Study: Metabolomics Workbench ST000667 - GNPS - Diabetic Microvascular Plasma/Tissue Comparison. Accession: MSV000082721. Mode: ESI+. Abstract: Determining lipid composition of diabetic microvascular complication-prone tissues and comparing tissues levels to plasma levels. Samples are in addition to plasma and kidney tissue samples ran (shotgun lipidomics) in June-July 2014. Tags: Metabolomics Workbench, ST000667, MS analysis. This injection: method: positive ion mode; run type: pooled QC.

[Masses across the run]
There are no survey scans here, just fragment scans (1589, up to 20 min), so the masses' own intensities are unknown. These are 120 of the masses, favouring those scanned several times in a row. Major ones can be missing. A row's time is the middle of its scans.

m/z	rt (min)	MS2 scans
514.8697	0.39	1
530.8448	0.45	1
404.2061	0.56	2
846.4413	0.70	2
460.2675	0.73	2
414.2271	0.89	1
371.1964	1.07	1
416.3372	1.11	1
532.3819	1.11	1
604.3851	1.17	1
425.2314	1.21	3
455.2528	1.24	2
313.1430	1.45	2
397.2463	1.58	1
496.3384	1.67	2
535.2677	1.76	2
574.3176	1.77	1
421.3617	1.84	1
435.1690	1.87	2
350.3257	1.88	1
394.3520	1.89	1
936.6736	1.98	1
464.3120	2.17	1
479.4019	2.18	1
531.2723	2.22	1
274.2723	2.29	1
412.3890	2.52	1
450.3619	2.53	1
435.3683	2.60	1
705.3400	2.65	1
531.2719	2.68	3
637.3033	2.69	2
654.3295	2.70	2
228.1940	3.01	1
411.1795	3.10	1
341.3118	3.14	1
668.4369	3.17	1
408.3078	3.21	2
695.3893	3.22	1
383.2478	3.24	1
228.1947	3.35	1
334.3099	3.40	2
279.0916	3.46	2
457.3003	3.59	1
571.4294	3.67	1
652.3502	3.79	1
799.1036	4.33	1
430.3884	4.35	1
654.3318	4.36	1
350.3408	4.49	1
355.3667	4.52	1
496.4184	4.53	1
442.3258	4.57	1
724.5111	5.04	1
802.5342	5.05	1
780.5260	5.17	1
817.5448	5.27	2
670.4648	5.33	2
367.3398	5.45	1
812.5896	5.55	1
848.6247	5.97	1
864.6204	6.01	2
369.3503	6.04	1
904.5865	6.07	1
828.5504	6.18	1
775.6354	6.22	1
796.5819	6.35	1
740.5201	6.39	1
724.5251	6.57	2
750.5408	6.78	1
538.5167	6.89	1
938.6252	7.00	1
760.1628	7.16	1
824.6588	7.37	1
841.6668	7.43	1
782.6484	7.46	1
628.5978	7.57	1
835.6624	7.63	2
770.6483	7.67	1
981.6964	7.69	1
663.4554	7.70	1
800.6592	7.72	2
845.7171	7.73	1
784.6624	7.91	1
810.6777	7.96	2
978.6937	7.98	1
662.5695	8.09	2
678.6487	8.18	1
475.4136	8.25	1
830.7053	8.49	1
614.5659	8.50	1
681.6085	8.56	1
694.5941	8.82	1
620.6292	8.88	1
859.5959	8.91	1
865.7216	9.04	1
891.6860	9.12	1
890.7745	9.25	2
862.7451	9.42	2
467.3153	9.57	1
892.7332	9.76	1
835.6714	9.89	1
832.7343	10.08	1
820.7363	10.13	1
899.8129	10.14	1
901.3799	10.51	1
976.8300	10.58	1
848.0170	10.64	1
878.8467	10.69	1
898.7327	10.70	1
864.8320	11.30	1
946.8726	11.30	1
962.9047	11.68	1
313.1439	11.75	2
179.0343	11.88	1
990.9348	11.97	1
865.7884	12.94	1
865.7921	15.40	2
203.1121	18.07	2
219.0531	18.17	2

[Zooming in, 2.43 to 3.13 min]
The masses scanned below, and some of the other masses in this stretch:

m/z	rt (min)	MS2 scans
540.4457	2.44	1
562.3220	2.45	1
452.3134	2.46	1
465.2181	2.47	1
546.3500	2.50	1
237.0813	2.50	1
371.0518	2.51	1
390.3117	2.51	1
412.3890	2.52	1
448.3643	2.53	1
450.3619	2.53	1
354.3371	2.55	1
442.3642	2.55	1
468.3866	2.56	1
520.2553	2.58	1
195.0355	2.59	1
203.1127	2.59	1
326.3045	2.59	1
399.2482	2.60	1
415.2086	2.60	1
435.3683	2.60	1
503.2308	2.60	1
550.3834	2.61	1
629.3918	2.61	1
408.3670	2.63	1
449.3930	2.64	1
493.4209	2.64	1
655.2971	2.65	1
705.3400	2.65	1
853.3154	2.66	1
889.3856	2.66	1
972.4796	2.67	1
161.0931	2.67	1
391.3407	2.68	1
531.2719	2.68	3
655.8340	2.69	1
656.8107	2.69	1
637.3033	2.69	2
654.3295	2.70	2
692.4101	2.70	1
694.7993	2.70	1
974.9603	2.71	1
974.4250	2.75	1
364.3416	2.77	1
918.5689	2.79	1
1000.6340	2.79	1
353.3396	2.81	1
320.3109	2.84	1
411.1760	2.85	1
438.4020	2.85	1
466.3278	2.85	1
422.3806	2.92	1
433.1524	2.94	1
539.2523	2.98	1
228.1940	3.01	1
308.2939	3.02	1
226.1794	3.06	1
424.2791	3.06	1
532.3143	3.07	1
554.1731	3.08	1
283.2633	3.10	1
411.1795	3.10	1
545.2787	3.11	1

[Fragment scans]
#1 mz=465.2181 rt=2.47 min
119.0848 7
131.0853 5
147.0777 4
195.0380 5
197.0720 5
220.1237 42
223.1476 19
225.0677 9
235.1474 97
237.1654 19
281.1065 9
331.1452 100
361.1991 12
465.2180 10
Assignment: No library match. Formula candidates: C27H33N2O3S+, score 0.42. Small ions: 119.0848 C9H11+.

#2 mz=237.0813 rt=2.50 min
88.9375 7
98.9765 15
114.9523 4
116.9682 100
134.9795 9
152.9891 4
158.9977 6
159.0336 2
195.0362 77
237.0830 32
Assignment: Reads as inorganic or metal-containing ion.

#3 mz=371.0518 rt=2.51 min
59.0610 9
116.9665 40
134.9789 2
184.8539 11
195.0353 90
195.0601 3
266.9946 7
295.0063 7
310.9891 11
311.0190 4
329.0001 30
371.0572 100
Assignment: Reads as metal adduct ion.

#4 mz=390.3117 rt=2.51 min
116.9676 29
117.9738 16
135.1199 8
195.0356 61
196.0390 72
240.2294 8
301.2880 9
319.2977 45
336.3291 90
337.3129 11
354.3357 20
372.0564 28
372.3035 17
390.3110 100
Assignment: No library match. No formula scored well. Mass differences fit H2O to 372.3035, HCl to 354.3357.

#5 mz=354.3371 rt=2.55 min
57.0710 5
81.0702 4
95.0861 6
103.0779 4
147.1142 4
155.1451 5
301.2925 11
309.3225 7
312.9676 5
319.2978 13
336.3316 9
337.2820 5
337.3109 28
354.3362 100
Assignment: Ion formula C22H44NO2+; adduct and structure open. A better scan would help confirm this.

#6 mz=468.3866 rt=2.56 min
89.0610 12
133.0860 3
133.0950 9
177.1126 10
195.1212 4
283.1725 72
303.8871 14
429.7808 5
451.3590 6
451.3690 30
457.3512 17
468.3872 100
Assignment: Ion formula C24H54NO7+; adduct and structure open. A better scan would help confirm this.

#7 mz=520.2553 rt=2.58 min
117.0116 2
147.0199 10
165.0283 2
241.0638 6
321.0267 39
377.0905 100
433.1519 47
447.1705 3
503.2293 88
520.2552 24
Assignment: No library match. Formula candidates: C28H39KN3O4+, score 0.76. If right, neutral C28H39N3O4, [M+K]+. Assuming C28H39KN3O4+: fragment formulas: 503.2293 C28H36KN2O4+, 433.1519 C23H26KN2O4+, 377.0905 C19H18KN2O4+, 321.0267 C15H10KN2O4+. Mass differences fit NH3 to 503.2293.

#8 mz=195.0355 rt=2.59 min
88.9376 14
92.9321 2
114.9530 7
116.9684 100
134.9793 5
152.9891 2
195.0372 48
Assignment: Reads as inorganic or metal-containing ion.

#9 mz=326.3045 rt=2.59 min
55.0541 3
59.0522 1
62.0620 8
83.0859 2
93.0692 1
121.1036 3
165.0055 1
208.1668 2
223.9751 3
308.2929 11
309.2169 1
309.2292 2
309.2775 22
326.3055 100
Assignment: Ion C20H40NO2+, likely [M+H]+ of C20H39NO2; structure open.
Peak assignments: 326.3055 precursor | 309.2775 C20H37O2+ | 308.2929 C20H38NO+ | 93.0692 C7H9+ | 83.0859 C6H11+ | 55.0541 C4H7+

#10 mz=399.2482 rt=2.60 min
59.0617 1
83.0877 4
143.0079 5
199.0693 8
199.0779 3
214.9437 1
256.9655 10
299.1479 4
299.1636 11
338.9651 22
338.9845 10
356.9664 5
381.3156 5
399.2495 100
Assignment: Ion formula C18H40O7P+; adduct and structure open. A better scan would help confirm this.

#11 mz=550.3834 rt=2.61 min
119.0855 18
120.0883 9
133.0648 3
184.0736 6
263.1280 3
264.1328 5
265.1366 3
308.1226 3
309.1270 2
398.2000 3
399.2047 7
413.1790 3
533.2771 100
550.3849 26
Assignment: Ion formula C28H57NO7P+; adduct and structure open. Some main peaks are unassigned, so the spectrum may be mixed.

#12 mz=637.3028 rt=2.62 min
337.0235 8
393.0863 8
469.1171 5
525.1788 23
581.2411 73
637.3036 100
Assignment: Best ion formula, uncertain: C33H51O8P2+. Another ion of the same compound would help confirm this.
Peak assignments: 637.3036 precursor | 581.2411 C29H43O8P2+ | 525.1788 C25H35O8P2+ | 469.1171 C21H27O8P2+ | 393.0863 C15H23O8P2+

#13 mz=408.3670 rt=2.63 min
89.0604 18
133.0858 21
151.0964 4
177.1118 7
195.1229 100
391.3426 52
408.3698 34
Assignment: [M+NH4]+ of C22H46O5; a weak lead is 2-[2-[2-(2-tetradecoxyethoxy)ethoxy]ethoxy]ethanol, CCCCCCCCCCCCCCOCCOCCOCCOCCO or something close to it. Likely class: Organooxygen compounds.
Peak assignments: 408.3698 precursor | 391.3426 C22H47O5+ | 195.1229 C8H19O5+ | 151.0964 C6H15O4+

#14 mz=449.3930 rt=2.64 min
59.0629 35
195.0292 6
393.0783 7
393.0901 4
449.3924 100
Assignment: Ion formula C24H53N2O5+; adduct and structure open. Another ion of the same compound would help confirm this.

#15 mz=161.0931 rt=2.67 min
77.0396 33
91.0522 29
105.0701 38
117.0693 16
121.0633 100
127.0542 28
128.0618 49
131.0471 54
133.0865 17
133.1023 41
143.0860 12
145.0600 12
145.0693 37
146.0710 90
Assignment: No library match. No formula scored well. Small ions: 145.0600 C5H9N2O3+, 133.0865 C6H13O3+, 117.0693 C9H9+, 105.0701 C8H9+. Possible markers: 133.0865 (polyethylene glycol unit).

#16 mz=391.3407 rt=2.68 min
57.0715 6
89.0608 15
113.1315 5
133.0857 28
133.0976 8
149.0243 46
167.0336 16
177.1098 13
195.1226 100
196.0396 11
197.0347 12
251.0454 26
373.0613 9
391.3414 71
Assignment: Appears at about the same time as scan 13, and together they fit one molecule, C22H46O5, as [M+NH4]+ there and [M+H]+ here. That would make the ion C22H47O5+.
Candidates for C22H46O5 [M+H]+, with the chance of each: 2-[2-[2-(2-tetradecoxyethoxy)ethoxy]ethoxy]ethanol, CCCCCCCCCCCCCCOCCOCCOCCOCCO (38%) | CCCCCCCCCCCCC(C)OCCOCCOCCOCCO (in silico) (3%) | something else (59%)
Peak assignments: 391.3414 precursor | 195.1226 C8H19O5+ | 113.1315 C8H17+

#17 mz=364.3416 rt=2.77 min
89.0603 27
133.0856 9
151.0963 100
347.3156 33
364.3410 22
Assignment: [M+NH4]+ of C20H42O4; probably 2-[2-(2-tetradecoxyethoxy)ethoxy]ethanol, CCCCCCCCCCCCCCOCCOCCOCCO or a near isomer. Likely class: Organooxygen compounds.
Peak assignments: 364.3410 precursor | 347.3156 C20H43O4+ | 151.0963 C6H15O4+

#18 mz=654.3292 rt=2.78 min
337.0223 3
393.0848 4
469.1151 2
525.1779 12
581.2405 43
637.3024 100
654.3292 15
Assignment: Tentatively CC(C)(C)c1ccc(OP2(=O)OCC3(CO2)COP(=O)(Oc2ccc(C(C)(C)C)cc2C(C)(C)C)OC3)c(C(C)(C)C)c1 (C33H50O8P2, [M+NH4]+).
Candidates for C33H50O8P2 [M+NH4]+, with the chance of each: CC(C)(C)c1ccc(OP2(=O)OCC3(CO2)COP(=O)(Oc2ccc(C(C)(C)C)cc2C(C)(C)C)OC3)c(C(C)(C)C)c1 (51%) | something else (49%)
Peak assignments: 654.3292 precursor | 637.3024 C33H51O8P2+ | 581.2405 C29H43O8P2+ | 525.1779 C25H35O8P2+

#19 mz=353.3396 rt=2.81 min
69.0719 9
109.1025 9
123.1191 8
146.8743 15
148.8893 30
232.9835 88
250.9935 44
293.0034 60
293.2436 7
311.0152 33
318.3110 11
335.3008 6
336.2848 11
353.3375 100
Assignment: Best ion formula, uncertain: C23H45O2+. A better scan would help confirm this.

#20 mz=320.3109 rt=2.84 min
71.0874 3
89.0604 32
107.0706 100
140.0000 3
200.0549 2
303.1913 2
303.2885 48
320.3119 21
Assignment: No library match. No formula scored well. Small ions: 107.0706 C4H11O3+, 89.0604 C4H9O2+. Possible markers: 89.0604 (polyethylene glycol unit).

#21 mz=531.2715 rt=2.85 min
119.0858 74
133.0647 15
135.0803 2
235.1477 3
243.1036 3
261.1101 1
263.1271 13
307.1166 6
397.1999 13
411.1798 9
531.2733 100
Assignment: Best ion formula, uncertain: C33H39O6+. Another ion of the same compound would help confirm this.
Peak assignments: 531.2733 precursor | 411.1798 C24H27O6+ | 397.1999 C24H29O5+ | 307.1166 C16H19O6+ | 263.1271 C15H19O4+ | 235.1477 C18H19+ | 133.0647 C9H9O+ | 119.0858 C9H11+

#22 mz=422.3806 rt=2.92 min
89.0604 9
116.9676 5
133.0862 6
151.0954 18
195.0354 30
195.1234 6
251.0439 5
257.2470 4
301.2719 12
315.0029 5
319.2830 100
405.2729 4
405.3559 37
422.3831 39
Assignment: Ion C23H52NO5+, likely [M+NH4]+ of C23H48O5; structure open. A better scan would help confirm this.
Peak assignments: 422.3831 precursor | 405.3559 C23H49O5+ | 319.2830 C18H39O4+ | 195.1234 C8H19O5+ | 151.0954 C6H15O4+

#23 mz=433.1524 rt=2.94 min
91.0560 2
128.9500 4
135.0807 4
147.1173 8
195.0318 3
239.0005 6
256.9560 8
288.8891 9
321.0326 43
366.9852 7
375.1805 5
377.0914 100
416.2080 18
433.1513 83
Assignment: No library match. No formula scored well. Mass differences fit C4H8 to 377.0914. Small ions: 147.1173 C11H15+.

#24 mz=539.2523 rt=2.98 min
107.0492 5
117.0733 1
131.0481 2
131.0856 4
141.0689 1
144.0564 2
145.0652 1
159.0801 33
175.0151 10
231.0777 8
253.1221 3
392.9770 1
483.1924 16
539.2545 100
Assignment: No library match. No formula scored well. Mass differences fit C4H8 to 483.1924. Small ions: 131.0856 C10H11+.

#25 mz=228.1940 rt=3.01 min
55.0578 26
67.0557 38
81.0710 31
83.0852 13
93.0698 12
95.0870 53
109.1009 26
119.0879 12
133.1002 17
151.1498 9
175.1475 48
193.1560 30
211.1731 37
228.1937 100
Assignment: Ion formula C13H26NO2+; adduct and structure open.

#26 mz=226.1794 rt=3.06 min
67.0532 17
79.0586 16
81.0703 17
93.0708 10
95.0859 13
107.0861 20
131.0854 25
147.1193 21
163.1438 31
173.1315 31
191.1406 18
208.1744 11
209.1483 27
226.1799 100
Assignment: Ion formula C13H24NO2+; adduct and structure open. A better scan would help confirm this.

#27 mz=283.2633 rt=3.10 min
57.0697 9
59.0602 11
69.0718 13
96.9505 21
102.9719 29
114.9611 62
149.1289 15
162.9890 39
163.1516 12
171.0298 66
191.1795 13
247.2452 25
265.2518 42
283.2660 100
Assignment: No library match. No formula scored well. Small ions: 59.0602 C2H7N2+, 57.0697 C4H9+.

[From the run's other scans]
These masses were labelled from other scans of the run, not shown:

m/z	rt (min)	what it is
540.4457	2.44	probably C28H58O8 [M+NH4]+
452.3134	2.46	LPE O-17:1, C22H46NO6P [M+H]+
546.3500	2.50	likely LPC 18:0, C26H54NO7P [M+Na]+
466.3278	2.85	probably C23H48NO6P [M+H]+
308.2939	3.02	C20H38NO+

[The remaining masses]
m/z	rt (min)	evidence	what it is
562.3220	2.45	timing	probably [M+K]+ of the molecule that gives 546.3500 (likely LPC 18:0)
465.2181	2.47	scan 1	unknown
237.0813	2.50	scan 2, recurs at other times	probably an inorganic or metal-containing ion (perhaps background, or a peak's tail)
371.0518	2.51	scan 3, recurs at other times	probably a metal adduct ion (perhaps background, or a peak's tail)
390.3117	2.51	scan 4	unknown
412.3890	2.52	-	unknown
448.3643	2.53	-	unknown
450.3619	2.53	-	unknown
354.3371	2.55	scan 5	probably C22H44NO2+
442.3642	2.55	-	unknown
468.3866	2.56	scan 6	probably C24H54NO7+
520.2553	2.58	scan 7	unknown
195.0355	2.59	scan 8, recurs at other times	probably an inorganic or metal-containing ion (perhaps background, or a peak's tail)
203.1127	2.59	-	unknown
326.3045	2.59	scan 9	probably C20H39NO2 [M+H]+
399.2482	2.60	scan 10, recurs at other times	probably C18H40O7P+ (perhaps background, or a peak's tail)
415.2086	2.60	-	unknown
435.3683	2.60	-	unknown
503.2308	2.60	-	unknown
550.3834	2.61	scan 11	probably C28H57NO7P+ (the spectrum may be mixed)
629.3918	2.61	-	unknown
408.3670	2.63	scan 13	tentatively 2-[2-[2-(2-tetradecoxyethoxy)ethoxy]ethoxy]ethanol or an isomer, C22H46O5 [M+NH4]+, usually a lab contaminant
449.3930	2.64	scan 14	probably C24H53N2O5+
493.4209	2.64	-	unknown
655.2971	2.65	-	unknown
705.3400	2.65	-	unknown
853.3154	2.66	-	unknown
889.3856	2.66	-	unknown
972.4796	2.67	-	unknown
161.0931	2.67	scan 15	unknown
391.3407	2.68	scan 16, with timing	probably [M+H]+ of the molecule that gives 408.3670 (C22H46O5), usually a lab contaminant
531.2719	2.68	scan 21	tentatively C33H39O6+
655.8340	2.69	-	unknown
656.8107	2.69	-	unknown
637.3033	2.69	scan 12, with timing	probably [M+H]+ of the molecule that gives 654.3295 (C33H50O8P2), usually a lab contaminant
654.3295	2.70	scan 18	tentatively CC(C)(C)c1ccc(OP2(=O)OCC3(CO2)COP(=O)(Oc2ccc(C(C)(C)C)cc2C(C)(C)C)OC3)c(C(C)(C)C)c1, C33H50O8P2 [M+NH4]+, usually a lab contaminant
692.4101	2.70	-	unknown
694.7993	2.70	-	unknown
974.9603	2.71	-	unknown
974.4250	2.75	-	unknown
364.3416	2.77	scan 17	likely 2-[2-(2-tetradecoxyethoxy)ethoxy]ethanol or an isomer, C20H42O4 [M+NH4]+, usually a lab contaminant
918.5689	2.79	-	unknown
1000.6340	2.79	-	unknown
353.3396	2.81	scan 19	tentatively C23H45O2+
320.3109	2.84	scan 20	unknown
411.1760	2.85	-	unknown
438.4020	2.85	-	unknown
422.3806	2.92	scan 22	probably C23H48O5 [M+NH4]+
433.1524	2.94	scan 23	unknown
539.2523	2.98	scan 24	unknown
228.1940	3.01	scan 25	probably C13H26NO2+
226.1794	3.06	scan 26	probably C13H24NO2+
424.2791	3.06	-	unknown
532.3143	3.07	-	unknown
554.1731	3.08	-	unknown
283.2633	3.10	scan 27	unknown
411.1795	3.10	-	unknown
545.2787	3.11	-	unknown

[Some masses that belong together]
- At 2.50 min, 2 masses probably come from one molecule, likely LPC 18:0 (C26H54NO7P): 546.3500 [M+Na]+ and 562.3220 [M+K]+.
- At 2.63 min, 2 masses probably come from one molecule, tentatively 2-[2-[2-(2-tetradecoxyethoxy)ethoxy]ethoxy]ethanol or an isomer (C22H46O5), usually a lab contaminant: 408.3670 [M+NH4]+ and 391.3407 [M+H]+.
- At 2.70 min, 2 masses probably come from one molecule, tentatively CC(C)(C)c1ccc(OP2(=O)OCC3(CO2)COP(=O)(Oc2ccc(C(C)(C)C)cc2C(C)(C)C)OC3)c(C(C)(C)C)c1 (C33H50O8P2), usually a lab contaminant: 654.3295 [M+NH4]+ and 637.3033 [M+H]+.